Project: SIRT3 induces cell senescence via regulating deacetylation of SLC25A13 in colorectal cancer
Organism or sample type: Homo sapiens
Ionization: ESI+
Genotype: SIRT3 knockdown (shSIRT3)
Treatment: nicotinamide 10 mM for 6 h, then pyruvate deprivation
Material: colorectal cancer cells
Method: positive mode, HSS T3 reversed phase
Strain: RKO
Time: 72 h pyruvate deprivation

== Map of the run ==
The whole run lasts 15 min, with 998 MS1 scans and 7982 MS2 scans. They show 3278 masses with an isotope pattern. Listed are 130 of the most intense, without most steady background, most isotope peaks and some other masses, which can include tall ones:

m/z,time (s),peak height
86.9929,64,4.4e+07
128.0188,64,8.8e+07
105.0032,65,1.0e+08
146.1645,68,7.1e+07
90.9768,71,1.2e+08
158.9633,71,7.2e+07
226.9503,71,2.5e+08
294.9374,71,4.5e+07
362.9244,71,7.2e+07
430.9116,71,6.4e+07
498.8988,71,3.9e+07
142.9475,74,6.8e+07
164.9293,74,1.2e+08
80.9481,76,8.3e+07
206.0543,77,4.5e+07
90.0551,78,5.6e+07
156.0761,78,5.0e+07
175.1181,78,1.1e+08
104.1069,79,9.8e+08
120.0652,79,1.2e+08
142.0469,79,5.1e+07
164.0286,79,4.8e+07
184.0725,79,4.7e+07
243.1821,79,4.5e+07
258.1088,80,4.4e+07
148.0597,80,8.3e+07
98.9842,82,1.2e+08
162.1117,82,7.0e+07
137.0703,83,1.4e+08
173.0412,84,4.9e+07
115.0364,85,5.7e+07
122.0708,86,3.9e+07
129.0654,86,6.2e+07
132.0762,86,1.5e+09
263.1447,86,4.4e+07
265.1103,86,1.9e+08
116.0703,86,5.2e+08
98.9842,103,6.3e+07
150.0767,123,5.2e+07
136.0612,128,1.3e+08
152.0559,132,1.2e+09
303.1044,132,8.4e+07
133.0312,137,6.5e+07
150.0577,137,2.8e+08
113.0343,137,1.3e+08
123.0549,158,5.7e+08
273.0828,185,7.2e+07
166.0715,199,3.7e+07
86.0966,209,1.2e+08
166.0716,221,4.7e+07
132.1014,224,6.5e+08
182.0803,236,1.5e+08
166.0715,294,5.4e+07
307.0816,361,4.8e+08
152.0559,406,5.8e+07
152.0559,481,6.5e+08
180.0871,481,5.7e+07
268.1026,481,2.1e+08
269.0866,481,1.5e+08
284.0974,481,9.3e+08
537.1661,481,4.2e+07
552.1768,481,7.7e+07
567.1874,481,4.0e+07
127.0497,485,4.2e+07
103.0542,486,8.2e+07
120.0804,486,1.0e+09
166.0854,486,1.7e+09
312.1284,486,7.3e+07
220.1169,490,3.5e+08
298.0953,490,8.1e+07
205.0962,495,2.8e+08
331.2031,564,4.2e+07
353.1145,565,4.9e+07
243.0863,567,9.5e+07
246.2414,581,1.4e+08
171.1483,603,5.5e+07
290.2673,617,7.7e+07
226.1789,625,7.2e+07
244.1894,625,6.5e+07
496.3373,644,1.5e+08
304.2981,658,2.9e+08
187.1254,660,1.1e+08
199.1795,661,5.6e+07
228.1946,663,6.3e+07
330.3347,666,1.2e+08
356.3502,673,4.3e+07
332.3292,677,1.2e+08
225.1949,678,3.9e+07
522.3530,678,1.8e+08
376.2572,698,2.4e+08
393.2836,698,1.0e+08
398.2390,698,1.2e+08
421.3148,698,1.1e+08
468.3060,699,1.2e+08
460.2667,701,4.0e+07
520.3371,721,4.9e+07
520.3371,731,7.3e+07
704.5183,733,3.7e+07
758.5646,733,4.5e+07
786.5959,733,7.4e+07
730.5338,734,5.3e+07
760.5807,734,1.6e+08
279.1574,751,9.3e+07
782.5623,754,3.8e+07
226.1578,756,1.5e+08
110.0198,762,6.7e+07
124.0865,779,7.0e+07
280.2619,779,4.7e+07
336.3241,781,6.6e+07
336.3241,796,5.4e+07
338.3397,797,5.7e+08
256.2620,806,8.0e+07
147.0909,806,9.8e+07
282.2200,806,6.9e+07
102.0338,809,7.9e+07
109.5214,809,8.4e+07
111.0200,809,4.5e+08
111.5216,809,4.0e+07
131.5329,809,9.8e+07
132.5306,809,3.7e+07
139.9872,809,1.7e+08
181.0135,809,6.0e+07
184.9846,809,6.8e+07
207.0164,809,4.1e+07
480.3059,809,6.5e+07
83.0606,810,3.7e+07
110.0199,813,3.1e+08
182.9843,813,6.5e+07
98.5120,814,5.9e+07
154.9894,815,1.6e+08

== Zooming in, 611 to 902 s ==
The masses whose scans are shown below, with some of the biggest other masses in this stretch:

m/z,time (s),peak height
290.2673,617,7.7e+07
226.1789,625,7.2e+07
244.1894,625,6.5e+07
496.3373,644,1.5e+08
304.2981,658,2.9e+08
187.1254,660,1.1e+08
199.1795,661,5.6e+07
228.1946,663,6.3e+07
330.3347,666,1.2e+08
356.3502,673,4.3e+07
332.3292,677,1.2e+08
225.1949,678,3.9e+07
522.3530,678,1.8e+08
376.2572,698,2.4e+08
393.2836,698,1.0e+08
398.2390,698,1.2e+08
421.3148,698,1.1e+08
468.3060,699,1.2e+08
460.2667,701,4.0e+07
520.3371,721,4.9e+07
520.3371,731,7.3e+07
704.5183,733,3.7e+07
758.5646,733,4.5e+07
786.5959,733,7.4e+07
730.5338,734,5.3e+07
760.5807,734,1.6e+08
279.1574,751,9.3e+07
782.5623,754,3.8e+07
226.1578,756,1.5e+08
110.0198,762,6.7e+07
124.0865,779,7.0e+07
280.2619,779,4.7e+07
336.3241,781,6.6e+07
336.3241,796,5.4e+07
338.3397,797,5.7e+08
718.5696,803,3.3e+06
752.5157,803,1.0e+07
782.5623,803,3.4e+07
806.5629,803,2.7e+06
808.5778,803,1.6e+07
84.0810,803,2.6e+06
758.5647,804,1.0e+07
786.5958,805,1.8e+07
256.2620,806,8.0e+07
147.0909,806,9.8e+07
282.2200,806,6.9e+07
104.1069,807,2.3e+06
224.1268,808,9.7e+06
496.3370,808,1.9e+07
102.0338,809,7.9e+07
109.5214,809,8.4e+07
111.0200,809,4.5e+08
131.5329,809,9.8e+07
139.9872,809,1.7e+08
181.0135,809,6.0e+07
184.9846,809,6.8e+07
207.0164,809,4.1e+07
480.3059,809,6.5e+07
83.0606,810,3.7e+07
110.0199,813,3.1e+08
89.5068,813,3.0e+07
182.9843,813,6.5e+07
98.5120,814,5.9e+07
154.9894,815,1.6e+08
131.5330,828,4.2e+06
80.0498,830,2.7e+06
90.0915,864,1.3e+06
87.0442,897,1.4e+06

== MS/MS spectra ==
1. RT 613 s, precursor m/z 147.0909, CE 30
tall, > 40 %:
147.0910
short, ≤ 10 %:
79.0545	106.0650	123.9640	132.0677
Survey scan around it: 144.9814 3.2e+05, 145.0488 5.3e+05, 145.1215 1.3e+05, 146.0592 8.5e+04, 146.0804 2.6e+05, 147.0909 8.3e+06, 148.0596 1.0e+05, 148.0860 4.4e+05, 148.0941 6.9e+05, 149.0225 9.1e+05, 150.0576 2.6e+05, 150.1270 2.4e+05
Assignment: Composition C9H11N2+; not identified further.
Peaks: 147.0910 = C9H11N2+ (precursor) | 132.0677 = C8H8N2+• | 106.0650 = C7H8N+ | 79.0545 = C6H7+

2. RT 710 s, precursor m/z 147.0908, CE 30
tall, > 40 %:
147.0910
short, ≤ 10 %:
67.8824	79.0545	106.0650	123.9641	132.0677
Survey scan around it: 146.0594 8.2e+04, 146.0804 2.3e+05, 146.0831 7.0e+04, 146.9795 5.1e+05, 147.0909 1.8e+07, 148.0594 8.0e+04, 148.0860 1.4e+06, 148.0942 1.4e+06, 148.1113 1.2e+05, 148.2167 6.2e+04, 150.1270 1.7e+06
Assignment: Composition C9H11N2+; not identified further.
Peaks: 147.0910 = C9H11N2+ (precursor) | 132.0677 = C8H8N2+• | 106.0650 = C7H8N+ | 79.0545 = C6H7+

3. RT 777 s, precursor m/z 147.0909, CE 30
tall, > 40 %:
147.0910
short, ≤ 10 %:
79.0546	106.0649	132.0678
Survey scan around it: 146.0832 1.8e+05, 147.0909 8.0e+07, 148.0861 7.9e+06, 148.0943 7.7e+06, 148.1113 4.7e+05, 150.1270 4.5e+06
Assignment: Composition C9H11N2+; not identified further.
Peaks: 147.0910 = C9H11N2+ (precursor) | 132.0678 = C8H8N2+• | 106.0649 = C7H8N+ | 79.0546 = C6H7+

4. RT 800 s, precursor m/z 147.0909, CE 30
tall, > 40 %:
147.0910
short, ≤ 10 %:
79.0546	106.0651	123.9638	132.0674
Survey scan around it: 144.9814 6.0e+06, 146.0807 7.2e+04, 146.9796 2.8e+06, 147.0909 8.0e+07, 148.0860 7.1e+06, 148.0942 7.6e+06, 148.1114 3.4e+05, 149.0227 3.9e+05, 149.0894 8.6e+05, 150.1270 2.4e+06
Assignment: Composition C9H11N2+; not identified further.
Peaks: 147.0910 = C9H11N2+ (precursor) | 132.0674 = C8H8N2+• | 106.0651 = C7H8N+ | 79.0546 = C6H7+

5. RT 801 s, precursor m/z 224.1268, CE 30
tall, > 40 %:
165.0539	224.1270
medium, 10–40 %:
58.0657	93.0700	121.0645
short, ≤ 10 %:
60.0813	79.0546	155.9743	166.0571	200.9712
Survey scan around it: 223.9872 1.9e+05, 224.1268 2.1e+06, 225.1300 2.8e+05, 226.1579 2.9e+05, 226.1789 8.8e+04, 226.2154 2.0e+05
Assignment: Composition C12H18NO3+; not identified further.
Peaks: 224.1270 = C12H18NO3+ (precursor) | 165.0539 = C9H9O3+ | 121.0645 = C8H9O+ | 93.0700 = C7H9+ | 79.0546 = C6H7+ | 60.0813 = C3H10N+ | 58.0657 = C3H8N+

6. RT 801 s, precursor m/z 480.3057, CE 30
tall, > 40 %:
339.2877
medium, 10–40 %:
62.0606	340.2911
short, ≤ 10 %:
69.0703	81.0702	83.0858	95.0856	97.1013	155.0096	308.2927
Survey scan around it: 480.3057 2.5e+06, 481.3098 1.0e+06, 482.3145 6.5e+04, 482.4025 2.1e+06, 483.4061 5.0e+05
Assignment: Fragments are those of a lysophosphatidylethanolamine. Mass fits LPE 18:1, C23H46NO7P, as [M+H]+.
Peaks: 339.2877 = C21H39O3+ | 155.0096 = C3H8O5P+ | 97.1013 = C7H13+ | 95.0856 = C7H11+ | 83.0858 = C6H11+ | 81.0702 = C6H9+ | 69.0703 = C5H9+ | 62.0606 = C2H8NO+

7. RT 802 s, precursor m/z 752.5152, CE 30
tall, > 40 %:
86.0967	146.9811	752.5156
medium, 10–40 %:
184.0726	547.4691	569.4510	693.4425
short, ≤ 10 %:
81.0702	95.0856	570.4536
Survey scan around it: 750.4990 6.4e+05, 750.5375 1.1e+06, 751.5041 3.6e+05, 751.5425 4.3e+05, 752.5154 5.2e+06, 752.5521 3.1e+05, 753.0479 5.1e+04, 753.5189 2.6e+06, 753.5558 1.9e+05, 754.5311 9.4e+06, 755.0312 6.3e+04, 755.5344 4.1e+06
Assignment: Composition C40H76NNaO8P+; not identified further. Class: Glycerophospholipids.
Peaks: 752.5156 = C40H76NNaO8P+ (precursor) | 547.4691 = C33H64NaO4+ | 146.9811 = C2H5NaO4P+ | 95.0856 = C7H11+ | 86.0967 = C5H12N+ | 81.0702 = C6H9+

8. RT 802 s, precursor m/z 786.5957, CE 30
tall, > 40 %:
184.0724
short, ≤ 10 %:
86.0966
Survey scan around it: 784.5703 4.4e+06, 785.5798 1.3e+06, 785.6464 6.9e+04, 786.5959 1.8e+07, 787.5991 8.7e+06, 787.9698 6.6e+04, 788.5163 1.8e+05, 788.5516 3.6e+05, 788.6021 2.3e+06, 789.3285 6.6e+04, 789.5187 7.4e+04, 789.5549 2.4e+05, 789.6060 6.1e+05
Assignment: Fragments are those of a phosphatidylcholine. Mass fits PC 36:2, C44H84NO8P, as [M+H]+.
Peaks: 184.0724 = C5H15NO4P+ | 86.0966 = C5H12N+

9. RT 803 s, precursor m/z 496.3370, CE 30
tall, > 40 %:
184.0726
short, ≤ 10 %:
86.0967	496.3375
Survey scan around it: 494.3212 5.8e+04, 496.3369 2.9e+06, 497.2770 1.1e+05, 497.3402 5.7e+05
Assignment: Lipid: LPC 16:0 (C24H50NO7P, [M+H]+). The spectrum gives chain length, not branching or attachment site.
Peaks: 496.3375 = C24H51NO7P+ (precursor) | 184.0726 = C5H15NO4P+ | 86.0967 = C5H12N+

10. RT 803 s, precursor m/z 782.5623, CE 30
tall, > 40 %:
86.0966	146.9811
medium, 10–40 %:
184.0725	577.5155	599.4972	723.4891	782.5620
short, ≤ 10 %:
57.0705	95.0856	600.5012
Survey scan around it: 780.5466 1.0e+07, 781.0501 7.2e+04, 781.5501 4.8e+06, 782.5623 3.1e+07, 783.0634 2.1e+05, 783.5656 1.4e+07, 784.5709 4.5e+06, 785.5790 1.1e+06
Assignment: [M+Na]+ of PC 34:1, C42H82NO8P.
Peaks: 782.5620 = C42H82NNaO8P+ (precursor) | 577.5155 = C35H70NaO4+ | 146.9811 = C2H5NaO4P+ | 95.0856 = C7H11+ | 86.0966 = C5H12N+ | 57.0705 = C4H9+

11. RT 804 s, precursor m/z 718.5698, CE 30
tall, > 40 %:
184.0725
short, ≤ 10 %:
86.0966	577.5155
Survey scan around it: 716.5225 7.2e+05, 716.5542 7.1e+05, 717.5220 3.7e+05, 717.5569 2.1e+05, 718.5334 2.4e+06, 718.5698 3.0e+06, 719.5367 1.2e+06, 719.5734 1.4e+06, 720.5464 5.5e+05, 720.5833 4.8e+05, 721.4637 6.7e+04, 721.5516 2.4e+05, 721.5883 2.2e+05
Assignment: Level 3: PC O-32:1 | C40H80NO7P | [M+H]+. Only the total of carbons and double bonds is known.
Peaks: 184.0725 = C5H15NO4P+ | 86.0966 = C5H12N+

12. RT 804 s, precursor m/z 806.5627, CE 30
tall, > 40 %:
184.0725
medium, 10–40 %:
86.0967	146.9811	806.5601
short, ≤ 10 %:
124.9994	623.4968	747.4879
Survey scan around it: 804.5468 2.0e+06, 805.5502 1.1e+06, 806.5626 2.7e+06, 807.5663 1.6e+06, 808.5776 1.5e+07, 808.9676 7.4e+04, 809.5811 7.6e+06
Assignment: [M+H]+ of PC 38:6, C46H80NO8P.
Peaks: 806.5601 = C46H81NO8P+ (precursor) | 184.0725 = C5H15NO4P+ | 124.9994 = C2H6O4P+ | 86.0967 = C5H12N+

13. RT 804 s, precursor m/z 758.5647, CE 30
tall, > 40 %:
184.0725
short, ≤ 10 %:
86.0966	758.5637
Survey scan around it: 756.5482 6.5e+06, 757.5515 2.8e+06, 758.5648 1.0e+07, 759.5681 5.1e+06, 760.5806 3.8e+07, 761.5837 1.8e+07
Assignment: Level 3: PC 34:2 | C42H80NO8P | [M+H]+.
Peaks: 758.5637 = C42H81NO8P+ (precursor) | 184.0725 = C5H15NO4P+ | 86.0966 = C5H12N+

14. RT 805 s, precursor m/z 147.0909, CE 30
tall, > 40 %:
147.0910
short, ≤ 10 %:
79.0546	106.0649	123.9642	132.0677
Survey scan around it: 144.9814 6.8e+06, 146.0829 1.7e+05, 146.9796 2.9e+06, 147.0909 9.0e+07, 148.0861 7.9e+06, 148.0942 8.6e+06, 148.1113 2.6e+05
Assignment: Composition C9H11N2+; not identified further.
Peaks: 147.0910 = C9H11N2+ (precursor) | 132.0677 = C8H8N2+• | 106.0649 = C7H8N+ | 79.0546 = C6H7+

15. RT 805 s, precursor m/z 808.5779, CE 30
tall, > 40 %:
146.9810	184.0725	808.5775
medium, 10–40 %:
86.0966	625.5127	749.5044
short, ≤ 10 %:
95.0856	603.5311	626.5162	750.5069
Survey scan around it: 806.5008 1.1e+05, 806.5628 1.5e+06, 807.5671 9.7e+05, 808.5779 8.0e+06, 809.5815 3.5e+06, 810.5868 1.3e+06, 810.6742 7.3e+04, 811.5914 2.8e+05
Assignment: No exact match. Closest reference: PC 34:1 ([M+Na]+ 782.5670), shifted by +26.0157 (+C2H2). So [M+Na]+ of C44H84NO8P. The formula is firmer than the structure.
Peaks: 808.5775 = C44H84NNaO8P+ (precursor) | 603.5311 = C37H72NaO4+ | 146.9810 = C2H5NaO4P+ | 95.0856 = C7H11+ | 86.0966 = C5H12N+

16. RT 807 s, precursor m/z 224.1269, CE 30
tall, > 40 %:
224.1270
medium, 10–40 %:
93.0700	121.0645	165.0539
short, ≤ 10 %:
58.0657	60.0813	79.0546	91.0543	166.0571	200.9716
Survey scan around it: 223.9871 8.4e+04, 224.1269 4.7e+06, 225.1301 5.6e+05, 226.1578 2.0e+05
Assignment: Composition C12H18NO3+; not identified further.
Structure candidates for C12H18NO3 [M]+, most likely first: tyrosine betaine, C[N+](C)(C)C(Cc1ccc(O)cc1)C(=O)O: 0.10 | C[N+](C)(C)CC(OC(=O)O)c1ccccc1 (in silico): 0.05 | not listed: 0.85
Peaks: 224.1270 = C12H18NO3+ (precursor) | 165.0539 = C9H9O3+ | 121.0645 = C8H9O+ | 93.0700 = C7H9+ | 91.0543 = C7H7+ | 79.0546 = C6H7+ | 60.0813 = C3H10N+ | 58.0657 = C3H8N+

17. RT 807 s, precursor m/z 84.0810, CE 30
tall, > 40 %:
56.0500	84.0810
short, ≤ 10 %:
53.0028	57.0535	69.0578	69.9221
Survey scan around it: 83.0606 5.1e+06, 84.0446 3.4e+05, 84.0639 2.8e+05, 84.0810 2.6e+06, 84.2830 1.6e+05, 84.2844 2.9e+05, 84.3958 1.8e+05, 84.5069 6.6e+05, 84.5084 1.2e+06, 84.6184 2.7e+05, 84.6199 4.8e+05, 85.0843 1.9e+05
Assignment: Composition C5H10N+; not identified further.
Structure candidates for C5H9N [M+H]+, most likely first: Pentanenitrile, CCCCC#N: 0.30 | 2-methyl-3-methylideneazetidine, C=C1CNC1C: 0.04 | not listed: 0.66
Peaks: 84.0810 = C5H10N+ (precursor) | 56.0500 = C3H6N+

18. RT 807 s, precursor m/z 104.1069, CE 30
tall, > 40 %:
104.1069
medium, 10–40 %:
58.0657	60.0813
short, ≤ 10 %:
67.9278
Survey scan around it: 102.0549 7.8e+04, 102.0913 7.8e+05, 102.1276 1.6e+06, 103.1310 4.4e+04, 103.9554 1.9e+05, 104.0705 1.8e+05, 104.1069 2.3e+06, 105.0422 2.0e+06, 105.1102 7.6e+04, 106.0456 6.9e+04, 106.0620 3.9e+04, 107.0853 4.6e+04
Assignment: Composition C5H14NO+; not identified further. Possibly formed in the source.
Peaks: 104.1069 = C5H14NO+ (precursor) | 60.0813 = C3H10N+ | 58.0657 = C3H8N+

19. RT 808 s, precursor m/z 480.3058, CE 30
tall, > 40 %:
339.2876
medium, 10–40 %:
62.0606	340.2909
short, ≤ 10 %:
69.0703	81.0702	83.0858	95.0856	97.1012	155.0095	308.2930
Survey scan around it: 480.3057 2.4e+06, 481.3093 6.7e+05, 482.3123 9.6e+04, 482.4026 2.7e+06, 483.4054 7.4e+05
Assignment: Fragments are those of a lysophosphatidylethanolamine. Mass fits LPE 18:1, C23H46NO7P, as [M+H]+. The chain is known only by its carbons and double bonds.
Peaks: 339.2876 = C21H39O3+ | 155.0095 = C3H8O5P+ | 97.1012 = C7H13+ | 95.0856 = C7H11+ | 83.0858 = C6H11+ | 81.0702 = C6H9+ | 69.0703 = C5H9+ | 62.0606 = C2H8NO+

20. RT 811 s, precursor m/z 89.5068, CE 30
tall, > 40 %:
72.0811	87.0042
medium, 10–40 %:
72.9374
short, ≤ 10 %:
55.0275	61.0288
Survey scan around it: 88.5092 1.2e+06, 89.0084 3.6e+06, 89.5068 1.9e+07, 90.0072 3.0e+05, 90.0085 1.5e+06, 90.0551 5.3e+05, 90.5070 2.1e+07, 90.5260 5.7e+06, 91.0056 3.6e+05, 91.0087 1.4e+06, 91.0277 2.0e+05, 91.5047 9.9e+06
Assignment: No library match. No formula scored well.

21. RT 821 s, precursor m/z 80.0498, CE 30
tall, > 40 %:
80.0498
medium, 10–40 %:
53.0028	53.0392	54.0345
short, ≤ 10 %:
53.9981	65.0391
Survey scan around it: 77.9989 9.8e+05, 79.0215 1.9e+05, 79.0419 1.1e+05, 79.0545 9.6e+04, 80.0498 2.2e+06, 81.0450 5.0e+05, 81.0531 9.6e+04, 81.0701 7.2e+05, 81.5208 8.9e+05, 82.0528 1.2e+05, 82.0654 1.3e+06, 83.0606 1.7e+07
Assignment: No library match. No formula scored well. Mass differences fit HCN to 53.0392. By mass alone: 65.0391 C5H5+.

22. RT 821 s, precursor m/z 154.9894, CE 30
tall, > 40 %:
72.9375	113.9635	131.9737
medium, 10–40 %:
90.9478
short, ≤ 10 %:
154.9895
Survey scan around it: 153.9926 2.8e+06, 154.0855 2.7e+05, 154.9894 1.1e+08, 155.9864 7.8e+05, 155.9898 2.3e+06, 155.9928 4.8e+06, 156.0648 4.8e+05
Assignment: Likely inorganic or metal-containing ion.

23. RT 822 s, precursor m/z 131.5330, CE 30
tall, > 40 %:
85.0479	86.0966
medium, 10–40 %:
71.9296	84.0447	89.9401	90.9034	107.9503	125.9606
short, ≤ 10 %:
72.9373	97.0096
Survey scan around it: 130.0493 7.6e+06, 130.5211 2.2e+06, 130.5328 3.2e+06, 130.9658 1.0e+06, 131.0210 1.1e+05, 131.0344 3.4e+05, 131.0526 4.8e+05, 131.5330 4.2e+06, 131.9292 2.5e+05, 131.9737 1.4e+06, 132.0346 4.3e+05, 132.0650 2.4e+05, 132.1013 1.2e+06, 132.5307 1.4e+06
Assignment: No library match. No formula scored well. The spectrum may be mixed.

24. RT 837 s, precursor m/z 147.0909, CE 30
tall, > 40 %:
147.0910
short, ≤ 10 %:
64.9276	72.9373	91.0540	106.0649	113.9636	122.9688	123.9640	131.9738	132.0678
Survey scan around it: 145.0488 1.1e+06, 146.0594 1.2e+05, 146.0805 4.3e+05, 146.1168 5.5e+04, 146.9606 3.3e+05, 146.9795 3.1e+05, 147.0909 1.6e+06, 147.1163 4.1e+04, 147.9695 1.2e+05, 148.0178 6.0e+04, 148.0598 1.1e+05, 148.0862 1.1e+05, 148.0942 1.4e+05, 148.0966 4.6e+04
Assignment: Composition C9H11N2+; not identified further. This scan alone may not settle the call.

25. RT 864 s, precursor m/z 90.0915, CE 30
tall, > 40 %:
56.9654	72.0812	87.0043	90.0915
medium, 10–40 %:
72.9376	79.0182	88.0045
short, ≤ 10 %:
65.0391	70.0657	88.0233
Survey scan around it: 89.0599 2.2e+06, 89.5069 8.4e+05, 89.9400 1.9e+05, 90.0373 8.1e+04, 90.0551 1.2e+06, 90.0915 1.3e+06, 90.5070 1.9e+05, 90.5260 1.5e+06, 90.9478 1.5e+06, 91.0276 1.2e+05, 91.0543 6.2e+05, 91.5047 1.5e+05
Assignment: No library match. No formula scored well. Mass differences fit H2O to 72.0812. By mass alone: 72.0812 C4H10N+. The spectrum may be mixed.

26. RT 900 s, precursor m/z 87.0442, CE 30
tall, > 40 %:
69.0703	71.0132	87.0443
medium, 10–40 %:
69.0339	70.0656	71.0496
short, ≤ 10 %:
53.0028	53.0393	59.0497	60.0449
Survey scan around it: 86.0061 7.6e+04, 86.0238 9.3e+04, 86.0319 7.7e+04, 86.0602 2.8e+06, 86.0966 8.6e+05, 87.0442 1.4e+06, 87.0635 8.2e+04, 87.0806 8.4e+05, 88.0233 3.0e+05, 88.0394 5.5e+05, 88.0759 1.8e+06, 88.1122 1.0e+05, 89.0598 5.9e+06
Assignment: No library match. No formula scored well. Mass differences fit H2O to 69.0339, CO to 59.0497. By mass alone: 71.0496 C4H7O+, 71.0132 C3H3O2+, 69.0339 C4H5O+, 59.0497 C3H7O+.

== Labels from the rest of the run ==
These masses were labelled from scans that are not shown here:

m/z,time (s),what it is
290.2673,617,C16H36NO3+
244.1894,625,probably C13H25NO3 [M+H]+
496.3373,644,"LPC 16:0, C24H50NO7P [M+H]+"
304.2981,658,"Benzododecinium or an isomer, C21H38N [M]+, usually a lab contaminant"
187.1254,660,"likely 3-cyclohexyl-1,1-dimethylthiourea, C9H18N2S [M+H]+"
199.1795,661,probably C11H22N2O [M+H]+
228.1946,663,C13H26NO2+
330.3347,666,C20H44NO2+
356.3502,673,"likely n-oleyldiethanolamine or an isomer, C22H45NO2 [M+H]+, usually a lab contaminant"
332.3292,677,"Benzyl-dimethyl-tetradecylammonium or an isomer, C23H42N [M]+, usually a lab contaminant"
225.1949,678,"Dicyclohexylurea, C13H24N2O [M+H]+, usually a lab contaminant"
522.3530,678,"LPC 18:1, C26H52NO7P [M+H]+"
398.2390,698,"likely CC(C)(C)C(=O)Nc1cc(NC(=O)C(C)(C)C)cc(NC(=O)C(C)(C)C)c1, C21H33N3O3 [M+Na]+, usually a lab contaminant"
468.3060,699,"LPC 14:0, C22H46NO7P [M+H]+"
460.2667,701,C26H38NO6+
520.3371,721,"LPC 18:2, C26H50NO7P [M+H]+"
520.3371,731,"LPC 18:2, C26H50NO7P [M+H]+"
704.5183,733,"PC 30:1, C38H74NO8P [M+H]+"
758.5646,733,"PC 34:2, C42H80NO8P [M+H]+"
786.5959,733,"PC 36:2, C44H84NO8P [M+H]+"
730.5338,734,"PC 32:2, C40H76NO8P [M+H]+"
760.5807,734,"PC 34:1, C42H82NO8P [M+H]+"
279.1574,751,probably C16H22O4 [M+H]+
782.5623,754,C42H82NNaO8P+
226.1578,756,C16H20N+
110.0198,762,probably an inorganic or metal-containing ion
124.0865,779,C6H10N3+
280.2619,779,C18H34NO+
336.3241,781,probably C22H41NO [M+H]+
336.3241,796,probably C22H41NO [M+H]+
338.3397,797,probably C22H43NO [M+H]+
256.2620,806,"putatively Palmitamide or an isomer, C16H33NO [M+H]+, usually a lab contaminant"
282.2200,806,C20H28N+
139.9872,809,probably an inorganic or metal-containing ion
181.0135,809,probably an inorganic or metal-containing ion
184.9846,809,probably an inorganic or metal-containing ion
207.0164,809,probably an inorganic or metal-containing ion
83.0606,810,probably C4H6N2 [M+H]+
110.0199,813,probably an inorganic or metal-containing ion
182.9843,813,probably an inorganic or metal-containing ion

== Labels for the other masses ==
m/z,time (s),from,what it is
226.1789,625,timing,probably [M+H-H2O]+ of the molecule that gives 244.1894 (C13H25NO3)
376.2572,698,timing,"probably [M+H]+ of the molecule that gives 398.2390 (C21H33N3O3), usually a lab contaminant"
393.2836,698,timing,"probably [M+NH4]+ of the molecule that gives 398.2390 (C21H33N3O3), usually a lab contaminant"
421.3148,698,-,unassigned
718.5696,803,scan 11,"PC O-32:1, C40H80NO7P [M+H]+"
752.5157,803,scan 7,C40H76NNaO8P+
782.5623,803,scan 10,"PC 34:1, C42H82NO8P [M+Na]+"
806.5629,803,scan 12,"PC 38:6, C46H80NO8P [M+H]+"
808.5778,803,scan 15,probably C44H84NO8P [M+Na]+
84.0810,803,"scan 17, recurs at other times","C5H10N+ (perhaps background, or a peak's tail)"
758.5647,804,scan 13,"PC 34:2, C42H80NO8P [M+H]+"
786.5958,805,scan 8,"PC 36:2, C44H84NO8P [M+H]+"
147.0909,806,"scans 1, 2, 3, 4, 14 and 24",C9H11N2+
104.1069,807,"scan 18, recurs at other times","C5H14NO+ (perhaps background, or a peak's tail)"
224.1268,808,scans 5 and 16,C12H18NO3+
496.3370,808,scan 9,"LPC 16:0, C24H50NO7P [M+H]+"
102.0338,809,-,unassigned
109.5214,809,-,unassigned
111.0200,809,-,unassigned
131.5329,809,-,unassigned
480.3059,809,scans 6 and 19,"LPE 18:1, C23H46NO7P [M+H]+"
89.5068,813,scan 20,unassigned
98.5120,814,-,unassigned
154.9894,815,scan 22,probably an inorganic or metal-containing ion
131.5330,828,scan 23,unassigned
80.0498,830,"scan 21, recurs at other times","unassigned (perhaps background, or a peak's tail)"
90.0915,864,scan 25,unassigned
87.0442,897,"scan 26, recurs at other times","unassigned (perhaps background, or a peak's tail)"

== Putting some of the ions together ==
- At 625 s, 2 masses probably come from one molecule, C13H25NO3: 244.1894 [M+H]+ and 226.1789 [M+H-H2O]+.
- At 698 s, 3 masses probably come from one molecule, likely CC(C)(C)C(=O)Nc1cc(NC(=O)C(C)(C)C)cc(NC(=O)C(C)(C)C)c1 (C21H33N3O3), usually a lab contaminant: 398.2390 [M+Na]+, 376.2572 [M+H]+ and 393.2836 [M+NH4]+.